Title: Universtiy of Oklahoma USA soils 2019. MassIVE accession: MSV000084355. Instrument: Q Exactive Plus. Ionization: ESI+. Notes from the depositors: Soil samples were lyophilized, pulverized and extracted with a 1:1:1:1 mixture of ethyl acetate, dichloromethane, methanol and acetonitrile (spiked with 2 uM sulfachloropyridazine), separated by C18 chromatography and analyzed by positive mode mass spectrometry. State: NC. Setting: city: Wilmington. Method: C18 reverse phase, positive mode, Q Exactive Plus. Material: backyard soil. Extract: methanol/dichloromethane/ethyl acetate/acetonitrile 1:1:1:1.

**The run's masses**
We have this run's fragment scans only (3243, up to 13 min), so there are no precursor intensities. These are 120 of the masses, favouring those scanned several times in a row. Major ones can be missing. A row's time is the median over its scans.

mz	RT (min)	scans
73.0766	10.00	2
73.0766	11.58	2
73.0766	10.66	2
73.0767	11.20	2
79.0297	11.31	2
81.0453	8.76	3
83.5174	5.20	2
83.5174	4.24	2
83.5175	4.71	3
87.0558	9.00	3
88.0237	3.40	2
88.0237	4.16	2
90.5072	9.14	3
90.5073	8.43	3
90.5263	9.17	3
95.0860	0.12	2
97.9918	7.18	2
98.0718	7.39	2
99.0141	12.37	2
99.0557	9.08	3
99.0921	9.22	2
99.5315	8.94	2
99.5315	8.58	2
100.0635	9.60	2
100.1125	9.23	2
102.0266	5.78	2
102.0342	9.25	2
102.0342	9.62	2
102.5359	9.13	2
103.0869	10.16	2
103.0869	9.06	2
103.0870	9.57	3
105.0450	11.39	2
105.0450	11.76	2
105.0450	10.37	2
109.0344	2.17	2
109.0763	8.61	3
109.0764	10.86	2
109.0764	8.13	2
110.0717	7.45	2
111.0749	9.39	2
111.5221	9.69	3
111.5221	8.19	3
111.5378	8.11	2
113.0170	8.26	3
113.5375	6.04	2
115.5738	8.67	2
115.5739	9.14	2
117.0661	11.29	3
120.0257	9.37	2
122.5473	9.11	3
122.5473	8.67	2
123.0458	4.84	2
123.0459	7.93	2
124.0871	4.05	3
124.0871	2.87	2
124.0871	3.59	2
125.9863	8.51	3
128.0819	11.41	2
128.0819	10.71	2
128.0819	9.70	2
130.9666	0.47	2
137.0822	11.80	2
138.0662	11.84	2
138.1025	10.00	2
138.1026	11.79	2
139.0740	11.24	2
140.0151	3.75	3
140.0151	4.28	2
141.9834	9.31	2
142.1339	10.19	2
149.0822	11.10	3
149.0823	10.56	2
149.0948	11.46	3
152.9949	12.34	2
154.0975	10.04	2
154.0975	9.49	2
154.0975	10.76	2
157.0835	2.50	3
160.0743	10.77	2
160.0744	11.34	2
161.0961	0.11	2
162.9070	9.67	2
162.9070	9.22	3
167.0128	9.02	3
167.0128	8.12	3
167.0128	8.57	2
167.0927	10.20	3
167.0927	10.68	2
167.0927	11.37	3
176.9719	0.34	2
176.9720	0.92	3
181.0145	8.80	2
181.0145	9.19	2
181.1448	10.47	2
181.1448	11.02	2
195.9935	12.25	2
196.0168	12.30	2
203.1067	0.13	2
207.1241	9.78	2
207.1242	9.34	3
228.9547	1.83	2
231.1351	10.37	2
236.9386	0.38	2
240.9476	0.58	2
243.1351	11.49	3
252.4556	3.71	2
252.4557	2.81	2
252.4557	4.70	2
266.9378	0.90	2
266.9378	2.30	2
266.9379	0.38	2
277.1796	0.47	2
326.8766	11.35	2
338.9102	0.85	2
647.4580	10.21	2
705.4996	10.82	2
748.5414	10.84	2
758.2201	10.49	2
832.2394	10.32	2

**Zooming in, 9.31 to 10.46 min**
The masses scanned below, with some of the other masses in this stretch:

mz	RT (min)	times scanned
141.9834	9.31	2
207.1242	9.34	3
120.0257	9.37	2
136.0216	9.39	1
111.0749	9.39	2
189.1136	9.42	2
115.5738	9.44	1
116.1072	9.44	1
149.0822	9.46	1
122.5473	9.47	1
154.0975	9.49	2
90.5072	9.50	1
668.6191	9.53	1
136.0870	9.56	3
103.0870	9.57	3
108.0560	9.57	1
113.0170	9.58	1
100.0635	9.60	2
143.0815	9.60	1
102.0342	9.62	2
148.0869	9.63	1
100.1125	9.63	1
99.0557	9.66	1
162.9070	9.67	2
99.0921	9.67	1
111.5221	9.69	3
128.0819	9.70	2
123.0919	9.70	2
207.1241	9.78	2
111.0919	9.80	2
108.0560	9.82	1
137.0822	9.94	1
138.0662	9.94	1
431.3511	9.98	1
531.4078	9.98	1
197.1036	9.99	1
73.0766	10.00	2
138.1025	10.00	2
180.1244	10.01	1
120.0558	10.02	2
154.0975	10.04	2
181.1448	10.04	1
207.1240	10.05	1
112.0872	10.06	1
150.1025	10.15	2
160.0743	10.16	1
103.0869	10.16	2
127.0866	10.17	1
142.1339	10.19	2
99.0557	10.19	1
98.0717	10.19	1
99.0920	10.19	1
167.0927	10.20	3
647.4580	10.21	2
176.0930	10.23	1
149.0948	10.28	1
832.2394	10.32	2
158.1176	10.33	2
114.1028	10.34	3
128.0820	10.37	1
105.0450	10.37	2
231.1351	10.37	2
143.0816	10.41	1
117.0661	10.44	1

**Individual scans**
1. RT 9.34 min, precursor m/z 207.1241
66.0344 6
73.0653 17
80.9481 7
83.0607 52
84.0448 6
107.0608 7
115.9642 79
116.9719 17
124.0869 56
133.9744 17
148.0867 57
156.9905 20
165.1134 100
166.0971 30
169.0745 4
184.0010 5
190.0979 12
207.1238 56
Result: Composition C10H15N4O+; not identified further.
Annotated peaks: 66.0344: C4H4N+; 73.0653: C4H9O+; 83.0607: C4H7N2+; 84.0448: C4H6NO+; 107.0608: C6H7N2+; 124.0869: C6H10N3+; 148.0867: C8H10N3+; 165.1134: C8H13N4+; 166.0971: C8H12N3O+; 190.0979: C10H12N3O+; 207.1238: precursor

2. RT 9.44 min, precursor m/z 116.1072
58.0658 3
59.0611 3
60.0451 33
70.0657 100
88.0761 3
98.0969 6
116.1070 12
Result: Composition C6H14NO+; not identified further.
Annotated peaks: 60.0451: C2H6NO+; 70.0657: C4H8N+; 98.0969: C6H12N+; 116.1070: precursor

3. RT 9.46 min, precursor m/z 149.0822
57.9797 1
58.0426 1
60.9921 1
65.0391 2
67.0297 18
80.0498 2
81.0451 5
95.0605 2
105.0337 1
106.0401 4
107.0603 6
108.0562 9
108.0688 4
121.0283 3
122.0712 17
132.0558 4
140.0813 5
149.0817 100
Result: Composition C7H9N4+; not identified further.
Annotated peaks: 65.0391: C5H5+; 67.0297: C3H3N2+; 80.0498: C5H6N+; 81.0451: C4H5N2+; 95.0605: C5H7N2+; 106.0401: C5H4N3+; 107.0603: C6H7N2+; 108.0562: C5H6N3+; 108.0688: C6H8N2+•; 122.0712: C6H8N3+; 132.0558: C7H6N3+; 149.0817: precursor

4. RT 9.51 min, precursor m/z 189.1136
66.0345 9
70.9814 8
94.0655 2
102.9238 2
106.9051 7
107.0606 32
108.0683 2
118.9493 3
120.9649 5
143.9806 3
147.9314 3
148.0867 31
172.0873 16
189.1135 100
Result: Composition C10H13N4+; not identified further.
Annotated peaks: 66.0345: C4H4N+; 94.0655: C6H8N+; 107.0606: C6H7N2+; 148.0867: C8H10N3+; 172.0873: C10H10N3+; 189.1135: precursor

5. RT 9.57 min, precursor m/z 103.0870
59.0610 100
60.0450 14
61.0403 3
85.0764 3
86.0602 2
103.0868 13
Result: Composition C4H11N2O+; not identified further.
Annotated peaks: 59.0610: C2H7N2+; 60.0450: C2H6NO+; 103.0868: precursor

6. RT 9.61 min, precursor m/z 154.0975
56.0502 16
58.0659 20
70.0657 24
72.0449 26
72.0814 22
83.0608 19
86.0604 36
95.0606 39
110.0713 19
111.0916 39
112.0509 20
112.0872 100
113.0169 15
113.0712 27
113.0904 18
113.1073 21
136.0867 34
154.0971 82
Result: C7H12N3O+; most likely C7H11N3O as [M+H]+. No structure assigned.
Annotated peaks: 56.0502: C3H6N+; 58.0659: C3H8N+; 70.0657: C4H8N+; 72.0449: C3H6NO+; 72.0814: C4H10N+; 83.0608: C4H7N2+; 86.0604: C4H8NO+; 95.0606: C5H7N2+; 110.0713: C5H8N3+; 111.0916: C6H11N2+; 112.0509: C4H6N3O+; 112.0872: C5H10N3+; 113.0712: C5H9N2O+; 136.0867: C7H10N3+; 154.0971: precursor
Candidates for C7H11N3O [M+H]+, with the chance of each: N-Acetylhistamine, CC(=O)NCCc1c[nH]cn1, p=37%; none of these, p=63%

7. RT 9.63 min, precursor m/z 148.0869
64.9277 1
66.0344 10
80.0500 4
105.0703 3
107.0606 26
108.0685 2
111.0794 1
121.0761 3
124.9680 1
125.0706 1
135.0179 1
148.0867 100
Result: Composition C8H10N3+; not identified further.
Annotated peaks: 66.0344: C4H4N+; 80.0500: C5H6N+; 107.0606: C6H7N2+; 121.0761: C7H9N2+; 148.0867: precursor

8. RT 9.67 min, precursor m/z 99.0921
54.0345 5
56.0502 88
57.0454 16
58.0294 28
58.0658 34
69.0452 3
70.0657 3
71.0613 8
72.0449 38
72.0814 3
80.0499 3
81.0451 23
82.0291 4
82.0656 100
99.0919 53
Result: Composition C5H11N2+; not identified further.
Annotated peaks: 54.0345: C3H4N+; 56.0502: C3H6N+; 57.0454: C2H5N2+; 58.0658: C3H8N+; 71.0613: C3H7N2+; 82.0656: C5H8N+; 99.0919: precursor

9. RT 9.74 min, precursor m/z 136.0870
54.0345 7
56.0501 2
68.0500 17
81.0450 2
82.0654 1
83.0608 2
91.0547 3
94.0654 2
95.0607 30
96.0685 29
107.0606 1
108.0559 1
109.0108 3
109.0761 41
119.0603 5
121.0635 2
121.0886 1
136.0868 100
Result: Composition C7H10N3+; not identified further.
Annotated peaks: 54.0345: C3H4N+; 56.0501: C3H6N+; 68.0500: C4H6N+; 81.0450: C4H5N2+; 83.0608: C4H7N2+; 94.0654: C6H8N+; 95.0607: C5H7N2+; 109.0761: C6H9N2+; 119.0603: C7H7N2+; 136.0868: precursor

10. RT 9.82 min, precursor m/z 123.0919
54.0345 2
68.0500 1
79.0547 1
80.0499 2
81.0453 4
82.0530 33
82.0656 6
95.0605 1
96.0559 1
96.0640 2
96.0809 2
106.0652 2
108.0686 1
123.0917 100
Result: Composition C7H11N2+; not identified further.
Annotated peaks: 54.0345: C3H4N+; 68.0500: C4H6N+; 80.0499: C5H6N+; 81.0453: C4H5N2+; 82.0656: C5H8N+; 95.0605: C5H7N2+; 96.0809: C6H10N+; 106.0652: C7H8N+; 123.0917: precursor

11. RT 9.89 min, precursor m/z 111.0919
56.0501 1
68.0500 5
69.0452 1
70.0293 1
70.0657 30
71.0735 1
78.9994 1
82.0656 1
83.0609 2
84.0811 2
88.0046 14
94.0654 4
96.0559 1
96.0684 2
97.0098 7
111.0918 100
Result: Composition C6H11N2+; not identified further.
Annotated peaks: 56.0501: C3H6N+; 68.0500: C4H6N+; 69.0452: C3H5N2+; 70.0657: C4H8N+; 83.0609: C4H7N2+; 84.0811: C5H10N+; 94.0654: C6H8N+; 111.0918: precursor

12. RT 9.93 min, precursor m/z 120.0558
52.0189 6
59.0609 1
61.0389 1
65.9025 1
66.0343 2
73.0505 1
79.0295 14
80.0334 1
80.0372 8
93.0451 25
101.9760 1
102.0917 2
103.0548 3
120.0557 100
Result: Composition C6H6N3+; not identified further.
Annotated peaks: 52.0189: C3H2N+; 66.0343: C4H4N+; 79.0295: C4H3N2+; 80.0372: C4H4N2+•; 93.0451: C5H5N2+; 120.0557: precursor

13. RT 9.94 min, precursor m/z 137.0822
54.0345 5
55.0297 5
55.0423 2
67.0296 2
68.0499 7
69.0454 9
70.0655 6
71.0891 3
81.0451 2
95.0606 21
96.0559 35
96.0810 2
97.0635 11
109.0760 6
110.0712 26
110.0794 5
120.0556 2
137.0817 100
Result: Composition C6H9N4+; not identified further.
Annotated peaks: 54.0345: C3H4N+; 55.0297: C2H3N2+; 67.0296: C3H3N2+; 68.0499: C4H6N+; 69.0454: C3H5N2+; 70.0655: C4H8N+; 81.0451: C4H5N2+; 95.0606: C5H7N2+; 96.0559: C4H6N3+; 110.0712: C5H8N3+; 120.0556: C6H6N3+; 137.0817: precursor

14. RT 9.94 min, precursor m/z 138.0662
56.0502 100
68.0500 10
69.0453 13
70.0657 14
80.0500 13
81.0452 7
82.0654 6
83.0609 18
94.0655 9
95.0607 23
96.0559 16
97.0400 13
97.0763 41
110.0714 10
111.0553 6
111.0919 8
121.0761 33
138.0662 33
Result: Composition C6H8N3O+; not identified further.
Annotated peaks: 56.0502: C3H6N+; 68.0500: C4H6N+; 69.0453: C3H5N2+; 70.0657: C4H8N+; 80.0500: C5H6N+; 81.0452: C4H5N2+; 82.0654: C5H8N+; 83.0609: C4H7N2+; 95.0607: C5H7N2+; 96.0559: C4H6N3+; 97.0400: C4H5N2O+; 110.0714: C5H8N3+; 111.0553: C5H7N2O+; 138.0662: precursor

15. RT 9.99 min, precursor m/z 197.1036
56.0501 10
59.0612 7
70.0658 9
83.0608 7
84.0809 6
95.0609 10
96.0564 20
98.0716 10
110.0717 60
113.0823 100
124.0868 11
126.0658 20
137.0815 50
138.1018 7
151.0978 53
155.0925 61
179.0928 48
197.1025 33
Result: Best ion formula, uncertain: C8H13N4O2+.
Annotated peaks: 56.0501: C3H6N+; 59.0612: C2H7N2+; 70.0658: C4H8N+; 83.0608: C4H7N2+; 84.0809: C5H10N+; 95.0609: C5H7N2+; 96.0564: C4H6N3+; 98.0716: C4H8N3+; 110.0717: C5H8N3+; 113.0823: C4H9N4+; 124.0868: C6H10N3+; 126.0658: C5H8N3O+; 151.0978: C7H11N4+; 155.0925: C6H11N4O+; 179.0928: C8H11N4O+; 197.1025: precursor

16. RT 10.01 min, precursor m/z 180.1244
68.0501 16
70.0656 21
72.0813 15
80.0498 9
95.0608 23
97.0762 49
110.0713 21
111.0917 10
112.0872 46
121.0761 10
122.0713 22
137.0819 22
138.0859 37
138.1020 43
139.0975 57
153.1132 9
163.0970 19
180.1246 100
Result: Composition C8H14N5+; not identified further.
Annotated peaks: 68.0501: C4H6N+; 70.0656: C4H8N+; 72.0813: C4H10N+; 80.0498: C5H6N+; 95.0608: C5H7N2+; 97.0762: C5H9N2+; 110.0713: C5H8N3+; 111.0917: C6H11N2+; 112.0872: C5H10N3+; 121.0761: C7H9N2+; 122.0713: C6H8N3+; 137.0819: C6H9N4+; 139.0975: C6H11N4+; 153.1132: C7H13N4+; 180.1246: precursor

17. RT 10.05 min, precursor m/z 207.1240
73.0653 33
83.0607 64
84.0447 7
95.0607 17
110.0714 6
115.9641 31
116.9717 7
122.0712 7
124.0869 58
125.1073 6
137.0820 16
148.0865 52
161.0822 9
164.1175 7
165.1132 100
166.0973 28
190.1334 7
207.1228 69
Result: [M+NH4]+ of C10H11N3O; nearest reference CC1CC=NN1C(=O)c1cccnc1, or a close isomer. Ambiguous: Azolimine (Cn1c(O)cn(-c2ccccc2)c1=N) fits too.
Annotated peaks: 83.0607: C4H7N2+; 84.0447: C4H6NO+; 124.0869: C6H10N3+; 148.0865: C8H10N3+; 165.1132: C8H13N4+; 166.0973: C8H12N3O+; 207.1228: precursor

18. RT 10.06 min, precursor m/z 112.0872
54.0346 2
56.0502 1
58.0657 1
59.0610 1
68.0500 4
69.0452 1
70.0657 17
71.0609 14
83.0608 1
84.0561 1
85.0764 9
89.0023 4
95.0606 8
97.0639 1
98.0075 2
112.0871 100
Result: Composition C5H10N3+; not identified further.
Annotated peaks: 54.0346: C3H4N+; 56.0502: C3H6N+; 58.0657: C3H8N+; 59.0610: C2H7N2+; 68.0500: C4H6N+; 69.0452: C3H5N2+; 70.0657: C4H8N+; 71.0609: C3H7N2+; 83.0608: C4H7N2+; 84.0561: C3H6N3+; 85.0764: C4H9N2+; 95.0606: C5H7N2+; 112.0871: precursor

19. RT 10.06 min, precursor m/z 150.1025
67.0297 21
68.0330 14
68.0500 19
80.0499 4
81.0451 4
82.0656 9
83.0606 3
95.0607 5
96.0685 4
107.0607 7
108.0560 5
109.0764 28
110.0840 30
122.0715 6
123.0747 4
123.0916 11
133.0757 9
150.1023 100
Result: Composition C8H12N3+; not identified further.
Annotated peaks: 67.0297: C3H3N2+; 68.0500: C4H6N+; 80.0499: C5H6N+; 81.0451: C4H5N2+; 82.0656: C5H8N+; 83.0606: C4H7N2+; 95.0607: C5H7N2+; 107.0607: C6H7N2+; 108.0560: C5H6N3+; 109.0764: C6H9N2+; 122.0715: C6H8N3+; 123.0916: C7H11N2+; 133.0757: C8H9N2+; 150.1023: precursor

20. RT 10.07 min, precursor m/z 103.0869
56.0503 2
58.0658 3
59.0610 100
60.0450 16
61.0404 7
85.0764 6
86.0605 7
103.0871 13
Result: C4H11N2O+; most likely C4H10N2O as [M+H]+. No structure assigned.
Annotated peaks: 59.0610: C2H7N2+; 60.0450: C2H6NO+; 85.0764: C4H9N2+; 86.0605: C4H8NO+; 103.0871: precursor
Candidates for C4H10N2O [M+H]+, with the chance of each: 2,5-dimethyl-1,3,4-oxadiazolidine, CC1NNC(C)O1, p=9%; 3,5-dimethyl-1,2,4-oxadiazolidine, CC1NOC(C)N1, p=3%; none of these, p=88%

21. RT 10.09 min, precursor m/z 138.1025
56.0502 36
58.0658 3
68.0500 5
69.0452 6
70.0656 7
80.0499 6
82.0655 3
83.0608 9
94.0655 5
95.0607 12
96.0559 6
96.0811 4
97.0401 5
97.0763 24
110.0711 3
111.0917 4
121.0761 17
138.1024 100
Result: Composition C7H12N3+; not identified further.
Annotated peaks: 56.0502: C3H6N+; 58.0658: C3H8N+; 68.0500: C4H6N+; 69.0452: C3H5N2+; 70.0656: C4H8N+; 80.0499: C5H6N+; 82.0655: C5H8N+; 83.0608: C4H7N2+; 94.0655: C6H8N+; 95.0607: C5H7N2+; 96.0559: C4H6N3+; 96.0811: C6H10N+; 97.0763: C5H9N2+; 110.0711: C5H8N3+; 111.0917: C6H11N2+; 121.0761: C7H9N2+; 138.1024: precursor

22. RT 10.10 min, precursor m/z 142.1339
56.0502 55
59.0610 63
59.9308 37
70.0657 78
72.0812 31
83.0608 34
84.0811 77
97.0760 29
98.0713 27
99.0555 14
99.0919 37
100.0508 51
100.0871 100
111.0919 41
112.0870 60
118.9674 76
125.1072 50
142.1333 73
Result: Composition C7H16N3+; not identified further.
Annotated peaks: 56.0502: C3H6N+; 59.0610: C2H7N2+; 70.0657: C4H8N+; 72.0812: C4H10N+; 83.0608: C4H7N2+; 84.0811: C5H10N+; 97.0760: C5H9N2+; 98.0713: C4H8N3+; 99.0919: C5H11N2+; 100.0871: C4H10N3+; 111.0919: C6H11N2+; 112.0870: C5H10N3+; 125.1072: C7H13N2+; 142.1333: precursor

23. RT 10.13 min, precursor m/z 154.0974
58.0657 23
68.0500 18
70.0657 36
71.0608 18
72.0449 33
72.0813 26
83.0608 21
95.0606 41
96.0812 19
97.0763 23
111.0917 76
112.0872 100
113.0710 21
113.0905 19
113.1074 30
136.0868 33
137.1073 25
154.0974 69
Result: Composition C7H12N3O+; not identified further.
Annotated peaks: 58.0657: C3H8N+; 68.0500: C4H6N+; 70.0657: C4H8N+; 71.0608: C3H7N2+; 72.0449: C3H6NO+; 72.0813: C4H10N+; 83.0608: C4H7N2+; 95.0606: C5H7N2+; 96.0812: C6H10N+; 97.0763: C5H9N2+; 111.0917: C6H11N2+; 112.0872: C5H10N3+; 113.0710: C5H9N2O+; 136.0868: C7H10N3+; 154.0974: precursor

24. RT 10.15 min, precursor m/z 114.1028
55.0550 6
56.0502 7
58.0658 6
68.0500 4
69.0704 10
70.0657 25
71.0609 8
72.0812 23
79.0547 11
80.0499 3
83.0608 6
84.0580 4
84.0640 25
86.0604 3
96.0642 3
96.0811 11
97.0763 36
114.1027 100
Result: Composition C5H12N3+; not identified further.
Annotated peaks: 55.0550: C4H7+; 56.0502: C3H6N+; 58.0658: C3H8N+; 68.0500: C4H6N+; 70.0657: C4H8N+; 71.0609: C3H7N2+; 72.0812: C4H10N+; 83.0608: C4H7N2+; 97.0763: C5H9N2+; 114.1027: precursor

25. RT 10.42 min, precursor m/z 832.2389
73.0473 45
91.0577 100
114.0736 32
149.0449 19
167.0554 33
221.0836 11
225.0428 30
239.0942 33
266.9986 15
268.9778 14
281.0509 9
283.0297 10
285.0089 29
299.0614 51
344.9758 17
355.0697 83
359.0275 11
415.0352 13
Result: Likely siloxane background ion.

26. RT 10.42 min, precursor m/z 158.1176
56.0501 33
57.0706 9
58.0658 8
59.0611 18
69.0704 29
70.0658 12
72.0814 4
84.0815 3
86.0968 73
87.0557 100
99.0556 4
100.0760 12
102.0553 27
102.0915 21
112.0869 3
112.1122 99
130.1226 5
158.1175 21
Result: C8H16NO2+; most likely C8H15NO2 as [M+H]+. No structure assigned.
Annotated peaks: 56.0501: C3H6N+; 57.0706: C4H9+; 58.0658: C3H8N+; 69.0704: C5H9+; 70.0658: C4H8N+; 72.0814: C4H10N+; 86.0968: C5H12N+; 100.0760: C5H10NO+; 102.0553: C4H8NO2+; 102.0915: C5H12NO+; 112.1122: C7H14N+; 130.1226: C7H16NO+; 158.1175: precursor
Candidates for C8H15NO2 [M+H]+, with the chance of each: 2-(ethenylamino)-4-methylpentanoic acid, C=CNC(CC(C)C)C(=O)O, p=13%; 2-methyl-4-(2-methylpropyl)-1,3-oxazolidin-5-one, CC(C)CC1NC(C)OC1=O, p=4%; none of these, p=83%

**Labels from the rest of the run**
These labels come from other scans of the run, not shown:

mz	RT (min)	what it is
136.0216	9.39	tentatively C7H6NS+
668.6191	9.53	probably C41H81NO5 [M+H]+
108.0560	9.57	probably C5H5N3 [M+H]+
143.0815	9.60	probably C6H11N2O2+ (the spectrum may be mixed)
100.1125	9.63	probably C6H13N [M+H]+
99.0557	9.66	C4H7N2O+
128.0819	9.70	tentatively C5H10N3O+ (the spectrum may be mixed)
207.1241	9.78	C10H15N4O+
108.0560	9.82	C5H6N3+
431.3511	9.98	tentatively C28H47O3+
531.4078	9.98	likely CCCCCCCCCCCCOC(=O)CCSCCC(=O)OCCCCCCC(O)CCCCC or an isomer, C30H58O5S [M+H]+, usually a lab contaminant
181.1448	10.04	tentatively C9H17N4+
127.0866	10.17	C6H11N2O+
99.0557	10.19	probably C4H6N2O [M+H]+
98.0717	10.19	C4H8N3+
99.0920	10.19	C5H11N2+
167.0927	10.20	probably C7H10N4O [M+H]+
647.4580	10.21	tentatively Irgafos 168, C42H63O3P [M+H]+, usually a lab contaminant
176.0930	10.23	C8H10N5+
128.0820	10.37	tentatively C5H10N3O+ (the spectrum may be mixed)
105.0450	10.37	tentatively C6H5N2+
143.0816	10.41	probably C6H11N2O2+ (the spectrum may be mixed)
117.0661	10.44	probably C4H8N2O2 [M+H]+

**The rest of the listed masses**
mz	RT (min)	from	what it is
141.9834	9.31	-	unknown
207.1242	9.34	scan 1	C10H15N4O+
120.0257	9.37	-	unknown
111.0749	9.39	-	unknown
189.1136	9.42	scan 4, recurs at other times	C10H13N4+ (perhaps background, or a peak's tail)
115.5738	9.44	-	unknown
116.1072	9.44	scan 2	C6H14NO+
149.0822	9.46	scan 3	C7H9N4+
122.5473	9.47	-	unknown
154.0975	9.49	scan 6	probably C7H11N3O [M+H]+
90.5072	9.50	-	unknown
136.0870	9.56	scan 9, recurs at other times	C7H10N3+ (perhaps background, or a peak's tail)
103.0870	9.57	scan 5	C4H11N2O+
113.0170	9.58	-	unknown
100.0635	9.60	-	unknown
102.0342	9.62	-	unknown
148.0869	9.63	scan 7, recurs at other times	C8H10N3+ (perhaps background, or a peak's tail)
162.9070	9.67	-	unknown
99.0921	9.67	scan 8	C5H11N2+
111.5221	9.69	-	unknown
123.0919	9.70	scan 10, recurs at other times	C7H11N2+ (perhaps background, or a peak's tail)
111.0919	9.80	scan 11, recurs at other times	C6H11N2+ (perhaps background, or a peak's tail)
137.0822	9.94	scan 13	C6H9N4+
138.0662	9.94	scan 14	C6H8N3O+
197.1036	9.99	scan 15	tentatively C8H13N4O2+
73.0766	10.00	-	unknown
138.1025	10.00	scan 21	C7H12N3+
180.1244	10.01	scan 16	C8H14N5+
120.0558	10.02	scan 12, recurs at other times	C6H6N3+ (perhaps background, or a peak's tail)
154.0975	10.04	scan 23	C7H12N3O+
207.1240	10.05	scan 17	tentatively CC1CC=NN1C(=O)c1cccnc1 or an isomer, C10H11N3O [M+NH4]+
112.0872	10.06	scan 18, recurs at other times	C5H10N3+ (perhaps background, or a peak's tail)
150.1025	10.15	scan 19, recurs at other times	C8H12N3+ (perhaps background, or a peak's tail)
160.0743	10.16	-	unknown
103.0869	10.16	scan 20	probably C4H10N2O [M+H]+
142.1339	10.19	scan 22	C7H16N3+
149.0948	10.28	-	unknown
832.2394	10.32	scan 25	probably a siloxane background ion
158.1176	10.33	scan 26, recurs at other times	probably C8H15NO2 [M+H]+ (perhaps background, or a peak's tail)
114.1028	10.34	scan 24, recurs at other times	C5H12N3+ (perhaps background, or a peak's tail)
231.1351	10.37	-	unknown